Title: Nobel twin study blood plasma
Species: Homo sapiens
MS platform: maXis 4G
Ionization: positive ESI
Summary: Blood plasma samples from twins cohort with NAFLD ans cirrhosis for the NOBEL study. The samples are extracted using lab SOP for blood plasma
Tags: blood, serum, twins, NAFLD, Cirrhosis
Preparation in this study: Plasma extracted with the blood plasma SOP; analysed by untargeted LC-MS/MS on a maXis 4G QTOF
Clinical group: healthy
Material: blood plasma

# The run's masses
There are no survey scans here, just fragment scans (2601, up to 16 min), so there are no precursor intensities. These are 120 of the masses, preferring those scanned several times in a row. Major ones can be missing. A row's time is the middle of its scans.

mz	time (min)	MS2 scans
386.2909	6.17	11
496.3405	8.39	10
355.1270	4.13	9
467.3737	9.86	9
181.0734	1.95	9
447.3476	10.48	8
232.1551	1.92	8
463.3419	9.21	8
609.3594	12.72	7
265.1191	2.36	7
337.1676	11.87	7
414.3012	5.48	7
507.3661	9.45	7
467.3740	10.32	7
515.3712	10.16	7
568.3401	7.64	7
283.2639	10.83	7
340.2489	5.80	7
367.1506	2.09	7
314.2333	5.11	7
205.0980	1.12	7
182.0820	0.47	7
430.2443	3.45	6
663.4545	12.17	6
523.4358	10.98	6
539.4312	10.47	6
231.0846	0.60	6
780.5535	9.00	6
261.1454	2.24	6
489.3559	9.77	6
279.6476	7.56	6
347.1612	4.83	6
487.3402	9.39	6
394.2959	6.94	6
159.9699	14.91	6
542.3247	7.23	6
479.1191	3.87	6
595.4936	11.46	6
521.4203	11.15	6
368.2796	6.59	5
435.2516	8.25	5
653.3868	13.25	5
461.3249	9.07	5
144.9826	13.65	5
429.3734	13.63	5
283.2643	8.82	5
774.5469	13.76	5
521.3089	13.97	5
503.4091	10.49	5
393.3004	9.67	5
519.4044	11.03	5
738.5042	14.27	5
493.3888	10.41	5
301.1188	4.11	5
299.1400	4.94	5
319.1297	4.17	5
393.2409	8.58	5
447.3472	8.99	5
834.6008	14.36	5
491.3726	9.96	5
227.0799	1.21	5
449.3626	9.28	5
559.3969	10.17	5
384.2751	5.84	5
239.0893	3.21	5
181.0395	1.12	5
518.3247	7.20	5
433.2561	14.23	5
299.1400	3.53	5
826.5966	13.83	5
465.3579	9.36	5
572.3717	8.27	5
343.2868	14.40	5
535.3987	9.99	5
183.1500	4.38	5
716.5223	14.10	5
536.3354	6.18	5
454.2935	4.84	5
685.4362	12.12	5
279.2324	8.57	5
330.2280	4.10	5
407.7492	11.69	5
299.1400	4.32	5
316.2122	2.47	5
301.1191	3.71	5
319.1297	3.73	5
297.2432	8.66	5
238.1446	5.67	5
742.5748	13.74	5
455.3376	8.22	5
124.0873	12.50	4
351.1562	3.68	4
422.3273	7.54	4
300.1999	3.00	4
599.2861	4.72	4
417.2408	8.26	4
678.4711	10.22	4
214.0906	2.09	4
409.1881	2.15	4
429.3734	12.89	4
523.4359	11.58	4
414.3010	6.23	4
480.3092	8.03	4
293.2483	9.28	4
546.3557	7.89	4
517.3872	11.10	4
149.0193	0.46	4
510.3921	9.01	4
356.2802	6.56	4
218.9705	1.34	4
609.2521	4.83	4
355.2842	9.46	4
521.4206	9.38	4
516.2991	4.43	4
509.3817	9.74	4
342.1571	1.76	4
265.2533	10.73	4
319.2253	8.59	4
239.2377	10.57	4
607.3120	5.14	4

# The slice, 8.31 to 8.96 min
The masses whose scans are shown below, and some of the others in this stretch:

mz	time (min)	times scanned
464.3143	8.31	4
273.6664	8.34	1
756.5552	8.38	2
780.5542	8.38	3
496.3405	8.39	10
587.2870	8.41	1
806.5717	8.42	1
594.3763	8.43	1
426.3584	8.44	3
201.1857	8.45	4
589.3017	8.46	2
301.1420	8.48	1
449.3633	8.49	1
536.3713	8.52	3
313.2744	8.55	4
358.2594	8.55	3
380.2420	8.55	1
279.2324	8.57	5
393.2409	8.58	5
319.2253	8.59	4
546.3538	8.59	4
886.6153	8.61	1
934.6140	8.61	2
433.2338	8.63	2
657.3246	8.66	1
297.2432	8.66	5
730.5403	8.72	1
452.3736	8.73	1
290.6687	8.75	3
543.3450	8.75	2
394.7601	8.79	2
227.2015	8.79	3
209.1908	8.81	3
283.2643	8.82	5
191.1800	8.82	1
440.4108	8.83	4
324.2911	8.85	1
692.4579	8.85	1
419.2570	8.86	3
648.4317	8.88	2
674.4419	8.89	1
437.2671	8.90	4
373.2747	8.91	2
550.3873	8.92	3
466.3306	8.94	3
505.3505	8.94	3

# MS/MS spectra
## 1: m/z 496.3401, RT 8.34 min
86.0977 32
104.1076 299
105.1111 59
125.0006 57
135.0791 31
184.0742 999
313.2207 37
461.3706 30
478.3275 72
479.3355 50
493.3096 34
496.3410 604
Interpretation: lysophosphatidylcholine; LPC 16:0; C24H50NO7P; [M+H]+.
Peak formulas, by exact mass:
  496.3410 C24H51NO7P+ (precursor)
  184.0742 C5H15NO4P+
  125.0006 C2H6O4P+
  104.1076 C5H14NO+

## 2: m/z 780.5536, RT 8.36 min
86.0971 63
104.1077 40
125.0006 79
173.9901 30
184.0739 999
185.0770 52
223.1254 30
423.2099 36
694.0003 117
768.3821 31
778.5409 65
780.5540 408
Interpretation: Likely formula C44H78NO8P ([M+H]+, ion C44H79NO8P+). (p = 0.98). Class: Glycerophospholipids.
Peak formulas, by exact mass:
  780.5540 C44H79NO8P+ (precursor)
  184.0739 C5H15NO4P+
  125.0006 C2H6O4P+
  86.0971 C5H12N+

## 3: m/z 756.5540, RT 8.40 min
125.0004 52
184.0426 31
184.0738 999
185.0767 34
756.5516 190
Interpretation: phosphatidylcholine; PC 34:3; C42H78NO8P; [M+H]+.
Peak formulas, by exact mass:
  756.5516 C42H79NO8P+ (precursor)
  184.0738 C5H15NO4P+
  125.0004 C2H6O4P+

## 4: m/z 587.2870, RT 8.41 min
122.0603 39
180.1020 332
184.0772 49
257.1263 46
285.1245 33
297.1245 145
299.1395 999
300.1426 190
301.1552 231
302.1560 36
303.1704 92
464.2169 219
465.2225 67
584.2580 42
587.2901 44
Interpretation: Likely formula C33H38N4O6 ([M+H]+, ion C33H39N4O6+). (p = 0.78). Class: Tetrapyrroles and derivatives.
Peak formulas, by exact mass:
  587.2901 C33H39N4O6+ (precursor)
  464.2169 C26H30N3O5+
  303.1704 C17H23N2O3+
  301.1552 C17H21N2O3+
  299.1395 C17H19N2O3+
  297.1245 C17H17N2O3+
  257.1263 C10H17N4O4+
  184.0772 C12H10NO+
  180.1020 C10H14NO2+
Structure candidates for C33H38N4O6 [M+H]+, most likely first:
  46% C=CC1=C(C)C(=Cc2[nH]c(Cc3[nH]c(CC4NC(=O)C(C)=C4C=C)c(C)c3CCC(=O)O)c(CCC(=O)O)c2C)NC1=O
  4% C=CC1=C(C)C(=Cc2[nH]c(Cc3[nH]c(CC4NC(=O)C(C)=C4C=C)c(C)c3CCOC=O)c(CCC(=O)O)c2C)NC1=O
  3% C=CC1=C(C)C(Cc2[nH]c(C3CC(=O)c4c3[nH]c(Cc3[nH]c(C=O)c(C)c3CCO)c4C)c(CCC(=O)O)c2C)NC1=O
  47% not listed

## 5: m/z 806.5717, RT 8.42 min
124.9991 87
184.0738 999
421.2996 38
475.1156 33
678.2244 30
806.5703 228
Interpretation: phosphatidylcholine; PC 38:6; C46H80NO8P; [M+H]+. Sum composition; the individual chains are not resolved.
Peak formulas, by exact mass:
  806.5703 C46H81NO8P+ (precursor)
  184.0738 C5H15NO4P+

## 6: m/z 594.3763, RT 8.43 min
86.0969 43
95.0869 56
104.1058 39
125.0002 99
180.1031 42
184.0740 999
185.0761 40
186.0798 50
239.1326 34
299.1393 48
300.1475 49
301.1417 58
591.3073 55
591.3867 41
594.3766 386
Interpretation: Probably PC 21:1;O, C29H56NO9P, as [M+H]+. (p = 0.77).
Peak formulas, by exact mass:
  594.3766 C29H57NO9P+ (precursor)
  301.1417 C11H26O7P+
  184.0740 C5H15NO4P+
  180.1031 C10H14NO2+
  125.0002 C2H6O4P+
  95.0869 C7H11+
  86.0969 C5H12N+

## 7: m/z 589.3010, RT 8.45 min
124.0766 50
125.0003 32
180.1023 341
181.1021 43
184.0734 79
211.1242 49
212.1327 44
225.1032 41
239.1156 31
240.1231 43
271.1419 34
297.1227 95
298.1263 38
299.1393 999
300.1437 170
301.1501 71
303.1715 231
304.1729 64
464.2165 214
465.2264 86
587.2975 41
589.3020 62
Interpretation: [M+H]+ of C33H40N4O6; a weak lead is C=CC1=C(C)C(Cc2[nH]c(Cc3[nH]c(C=C4NC(=O)C(C)=C4CC)c(C)c3CCC(=O)O)c(CCC(=O)O)c2C)NC1=O or something close to it. (p = 0.51). Class: Tetrapyrroles and derivatives.
Peak formulas, by exact mass:
  465.2264 C28H33O6+
  303.1715 C17H23N2O3+
  301.1501 C12H21N4O5+
  299.1393 C17H19N2O3+
  240.1231 C12H18NO4+
  225.1032 C14H13N2O+
  211.1242 C14H15N2+
  181.1021 C14H13+
  180.1023 C10H14NO2+
  124.0766 C7H10NO+

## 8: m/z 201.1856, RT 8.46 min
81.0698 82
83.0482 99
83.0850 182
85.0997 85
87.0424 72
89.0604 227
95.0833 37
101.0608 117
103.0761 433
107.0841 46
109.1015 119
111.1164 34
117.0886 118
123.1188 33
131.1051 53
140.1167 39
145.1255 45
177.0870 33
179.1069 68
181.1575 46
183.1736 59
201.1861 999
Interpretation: The ion is C12H25O2+. (p = 0.99).
Peak formulas, by exact mass:
  201.1861 C12H25O2+ (precursor)
  111.1164 C8H15+
  109.1015 C8H13+
  103.0761 C5H11O2+
  101.0608 C5H9O2+
  83.0850 C6H11+
  81.0698 C6H9+

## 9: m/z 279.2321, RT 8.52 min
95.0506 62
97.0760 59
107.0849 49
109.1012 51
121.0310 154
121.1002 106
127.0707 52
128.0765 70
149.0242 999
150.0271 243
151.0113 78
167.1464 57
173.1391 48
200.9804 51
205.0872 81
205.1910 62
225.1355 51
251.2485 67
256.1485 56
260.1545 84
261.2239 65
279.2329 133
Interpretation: Tentative composition C18H31O2+. Some main peaks are unassigned, so the spectrum may be mixed.

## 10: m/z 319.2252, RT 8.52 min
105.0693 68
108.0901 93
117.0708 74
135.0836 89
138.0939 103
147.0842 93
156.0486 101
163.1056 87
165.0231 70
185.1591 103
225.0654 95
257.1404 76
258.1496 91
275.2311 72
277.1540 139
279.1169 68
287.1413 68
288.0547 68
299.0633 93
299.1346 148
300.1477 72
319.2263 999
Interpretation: The ion is C18H32NaO3+. This ion alone may not settle the call.

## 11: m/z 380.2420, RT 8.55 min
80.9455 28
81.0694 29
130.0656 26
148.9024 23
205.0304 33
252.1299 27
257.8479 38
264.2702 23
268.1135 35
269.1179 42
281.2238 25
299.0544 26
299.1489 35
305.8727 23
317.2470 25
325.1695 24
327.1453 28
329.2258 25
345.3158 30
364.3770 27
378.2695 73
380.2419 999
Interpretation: Tentative composition C19H35NNaO5+. This ion alone may not settle the call.

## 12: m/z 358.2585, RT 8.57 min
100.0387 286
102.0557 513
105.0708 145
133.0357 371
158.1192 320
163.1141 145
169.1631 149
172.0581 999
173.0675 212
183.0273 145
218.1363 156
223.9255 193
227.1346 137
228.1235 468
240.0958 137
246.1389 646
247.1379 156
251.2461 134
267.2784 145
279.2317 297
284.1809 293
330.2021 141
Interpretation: Tentative composition C19H36NO5+. This scan alone may not settle the call. Some main peaks are unassigned, so the spectrum may be mixed.

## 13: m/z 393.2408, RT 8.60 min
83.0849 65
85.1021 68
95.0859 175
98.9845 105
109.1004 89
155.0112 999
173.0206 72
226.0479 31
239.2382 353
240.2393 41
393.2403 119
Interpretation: Tentative composition C19H38O6P+. (p = 0.86).
Peak formulas, by exact mass:
  393.2403 C19H38O6P+ (precursor)
  239.2382 C16H31O+
  173.0206 C3H10O6P+
  155.0112 C3H8O5P+
  98.9845 H4O4P+
  95.0859 C7H11+
  85.1021 C6H13+
  83.0849 C6H11+
Structure candidates for C19H37O6P [M+H]+, most likely first:
  44% CPA(16:0/0:0), CCCCCCCCCCCCCCCC(=O)OCC1COP(=O)(O)O1
  56% not listed

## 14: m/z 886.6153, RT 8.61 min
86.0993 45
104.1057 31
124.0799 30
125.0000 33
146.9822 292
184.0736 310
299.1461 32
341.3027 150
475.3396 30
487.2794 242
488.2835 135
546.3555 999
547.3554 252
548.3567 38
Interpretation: Tentative composition C48H89NO11P+. (p = 0.57).
Peak formulas, by exact mass:
  547.3554 C31H49NO7+•
  184.0736 C5H15NO4P+

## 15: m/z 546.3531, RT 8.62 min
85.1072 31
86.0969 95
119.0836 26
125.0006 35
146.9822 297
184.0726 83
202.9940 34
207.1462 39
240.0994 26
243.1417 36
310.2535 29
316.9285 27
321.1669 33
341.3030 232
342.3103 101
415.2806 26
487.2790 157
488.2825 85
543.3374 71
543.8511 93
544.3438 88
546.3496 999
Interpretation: Precursor loses C3H9N to 487.2790. Fragments with one fitting formula: 86.0969 C5H12N+.

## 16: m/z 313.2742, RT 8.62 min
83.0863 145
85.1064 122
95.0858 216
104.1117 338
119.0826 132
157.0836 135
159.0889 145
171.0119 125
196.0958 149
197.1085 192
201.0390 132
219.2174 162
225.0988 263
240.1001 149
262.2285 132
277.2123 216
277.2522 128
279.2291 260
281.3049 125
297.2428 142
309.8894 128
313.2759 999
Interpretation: Tentative composition C19H37O3+. Some main peaks are unassigned, so the spectrum may be mixed.

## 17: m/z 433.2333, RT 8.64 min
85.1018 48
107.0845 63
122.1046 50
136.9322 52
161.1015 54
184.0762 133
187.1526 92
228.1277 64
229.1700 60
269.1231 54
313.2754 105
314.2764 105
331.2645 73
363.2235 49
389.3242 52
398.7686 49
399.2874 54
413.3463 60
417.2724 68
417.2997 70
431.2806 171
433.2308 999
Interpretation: Fragments with one fitting formula: 85.1018 C6H13+.

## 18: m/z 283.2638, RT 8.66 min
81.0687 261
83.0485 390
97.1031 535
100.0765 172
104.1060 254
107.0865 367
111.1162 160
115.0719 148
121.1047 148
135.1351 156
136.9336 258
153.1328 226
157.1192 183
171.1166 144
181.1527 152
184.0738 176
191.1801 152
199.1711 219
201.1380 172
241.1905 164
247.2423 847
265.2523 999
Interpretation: The ion is C18H35O2+. Some main peaks are unassigned, so the spectrum may be mixed.

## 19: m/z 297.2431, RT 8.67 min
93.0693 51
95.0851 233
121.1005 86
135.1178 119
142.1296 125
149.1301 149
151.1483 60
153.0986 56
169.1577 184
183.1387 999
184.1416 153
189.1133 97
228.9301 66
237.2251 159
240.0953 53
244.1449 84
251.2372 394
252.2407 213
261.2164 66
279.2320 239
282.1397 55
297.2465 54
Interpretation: The ion is C18H33O3+. This scan alone may not settle the call. (p = 0.98).
Peak formulas, by exact mass:
  297.2465 C18H33O3+ (precursor)
  279.2320 C18H31O2+
  251.2372 C17H31O+
  183.1387 C11H19O2+
  151.1483 C11H19+
  135.1178 C10H15+
  95.0851 C7H11+
  93.0693 C7H9+

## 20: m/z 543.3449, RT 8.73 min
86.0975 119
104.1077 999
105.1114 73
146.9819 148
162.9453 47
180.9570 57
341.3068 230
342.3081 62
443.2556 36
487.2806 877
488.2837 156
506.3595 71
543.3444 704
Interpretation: Fragments with one fitting formula: 104.1077 C5H14NO+, 86.0975 C5H12N+. Possible markers: 104.1077 (choline).

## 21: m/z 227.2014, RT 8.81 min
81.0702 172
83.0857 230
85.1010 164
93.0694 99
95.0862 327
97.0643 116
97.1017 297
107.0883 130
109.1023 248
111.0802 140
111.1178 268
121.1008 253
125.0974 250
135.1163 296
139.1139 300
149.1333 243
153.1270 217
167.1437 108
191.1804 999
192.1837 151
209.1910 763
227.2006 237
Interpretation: The ion is C14H27O2+. (p = 1.00).
Peak formulas, by exact mass:
  227.2006 C14H27O2+ (precursor)
  209.1910 C14H25O+
  191.1804 C14H23+
  167.1437 C11H19O+
  153.1270 C10H17O+
  149.1333 C11H17+
  125.0974 C8H13O+
  121.1008 C9H13+
  111.1178 C8H15+
  111.0802 C7H11O+
  109.1023 C8H13+
  97.1017 C7H13+
  97.0643 C6H9O+
  95.0862 C7H11+
  93.0694 C7H9+
  85.1010 C6H13+
  83.0857 C6H11+
  81.0702 C6H9+

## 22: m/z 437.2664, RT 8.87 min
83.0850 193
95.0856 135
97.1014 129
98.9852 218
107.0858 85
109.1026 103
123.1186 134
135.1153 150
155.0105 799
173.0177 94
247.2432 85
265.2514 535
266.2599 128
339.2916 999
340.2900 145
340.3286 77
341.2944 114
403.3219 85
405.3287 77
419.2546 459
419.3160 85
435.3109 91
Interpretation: Likely formula C21H41O7P ([M+H]+, ion C21H42O7P+). (p = 0.95). Class: Glycerophospholipids.
Peak formulas, by exact mass:
  339.2916 C21H39O3+
  247.2432 C18H31+
  155.0105 C3H8O5P+
  109.1026 C8H13+
  107.0858 C8H11+
  98.9852 H4O4P+
  97.1014 C7H13+
  95.0856 C7H11+
  83.0850 C6H11+

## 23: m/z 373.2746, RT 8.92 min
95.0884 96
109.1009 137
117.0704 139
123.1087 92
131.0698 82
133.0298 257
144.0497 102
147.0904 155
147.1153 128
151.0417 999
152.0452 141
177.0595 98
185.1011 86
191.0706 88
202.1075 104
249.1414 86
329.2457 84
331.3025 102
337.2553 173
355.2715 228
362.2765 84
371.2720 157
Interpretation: Likely formula C24H36O3 ([M+H]+, ion C24H37O3+). Some main peaks are unassigned, so the spectrum may be mixed.

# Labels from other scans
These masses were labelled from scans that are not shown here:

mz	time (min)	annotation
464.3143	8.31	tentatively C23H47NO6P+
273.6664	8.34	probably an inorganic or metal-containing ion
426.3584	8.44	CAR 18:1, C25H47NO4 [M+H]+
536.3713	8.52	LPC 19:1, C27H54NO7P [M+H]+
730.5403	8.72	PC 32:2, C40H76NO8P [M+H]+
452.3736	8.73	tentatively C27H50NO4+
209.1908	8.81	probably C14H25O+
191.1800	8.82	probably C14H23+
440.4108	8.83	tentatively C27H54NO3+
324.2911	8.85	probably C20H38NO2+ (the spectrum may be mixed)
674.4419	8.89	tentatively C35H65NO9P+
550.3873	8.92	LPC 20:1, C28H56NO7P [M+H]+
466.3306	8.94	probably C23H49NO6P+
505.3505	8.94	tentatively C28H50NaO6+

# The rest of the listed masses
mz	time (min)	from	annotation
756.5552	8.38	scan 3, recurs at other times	PC 34:3, C42H78NO8P [M+H]+ (perhaps background, or a peak's tail)
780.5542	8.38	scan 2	probably C44H78NO8P [M+H]+
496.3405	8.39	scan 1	LPC 16:0, C24H50NO7P [M+H]+
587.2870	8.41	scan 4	probably C33H38N4O6 [M+H]+
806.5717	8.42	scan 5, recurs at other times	PC 38:6, C46H80NO8P [M+H]+ (perhaps background, or a peak's tail)
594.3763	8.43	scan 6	likely PC 21:1;O, C29H56NO9P [M+H]+
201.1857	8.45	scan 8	C12H25O2+
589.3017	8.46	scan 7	tentatively C=CC1=C(C)C(Cc2[nH]c(Cc3[nH]c(C=C4NC(=O)C(C)=C4CC)c(C)c3CCC(=O)O)c(CCC(=O)O)c2C)NC1=O or an isomer, C33H40N4O6 [M+H]+
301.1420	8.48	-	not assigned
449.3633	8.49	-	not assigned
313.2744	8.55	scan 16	tentatively C19H37O3+ (the spectrum may be mixed)
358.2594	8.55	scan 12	tentatively C19H36NO5+ (the spectrum may be mixed)
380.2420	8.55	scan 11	tentatively C19H35NNaO5+
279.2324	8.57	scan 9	tentatively C18H31O2+ (the spectrum may be mixed)
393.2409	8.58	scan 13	tentatively C19H38O6P+
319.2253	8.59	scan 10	probably C18H32NaO3+
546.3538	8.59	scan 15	not assigned
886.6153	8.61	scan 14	tentatively C48H89NO11P+
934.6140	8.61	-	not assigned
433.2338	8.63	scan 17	not assigned
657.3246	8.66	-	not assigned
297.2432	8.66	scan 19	probably C18H33O3+
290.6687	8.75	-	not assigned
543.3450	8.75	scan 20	not assigned
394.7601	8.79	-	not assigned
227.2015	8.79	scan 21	C14H27O2+
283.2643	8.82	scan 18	probably C18H35O2+ (the spectrum may be mixed)
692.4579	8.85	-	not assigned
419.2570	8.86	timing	probably [M+H-H2O]+ of the molecule that gives 437.2671 (C21H41O7P)
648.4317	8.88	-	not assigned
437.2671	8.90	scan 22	probably C21H41O7P [M+H]+
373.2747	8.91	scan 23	probably C24H36O3 [M+H]+ (the spectrum may be mixed)

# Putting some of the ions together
- At 8.90 min, 2 masses probably come from one molecule, C21H41O7P: 437.2671 [M+H]+ and 419.2570 [M+H-H2O]+.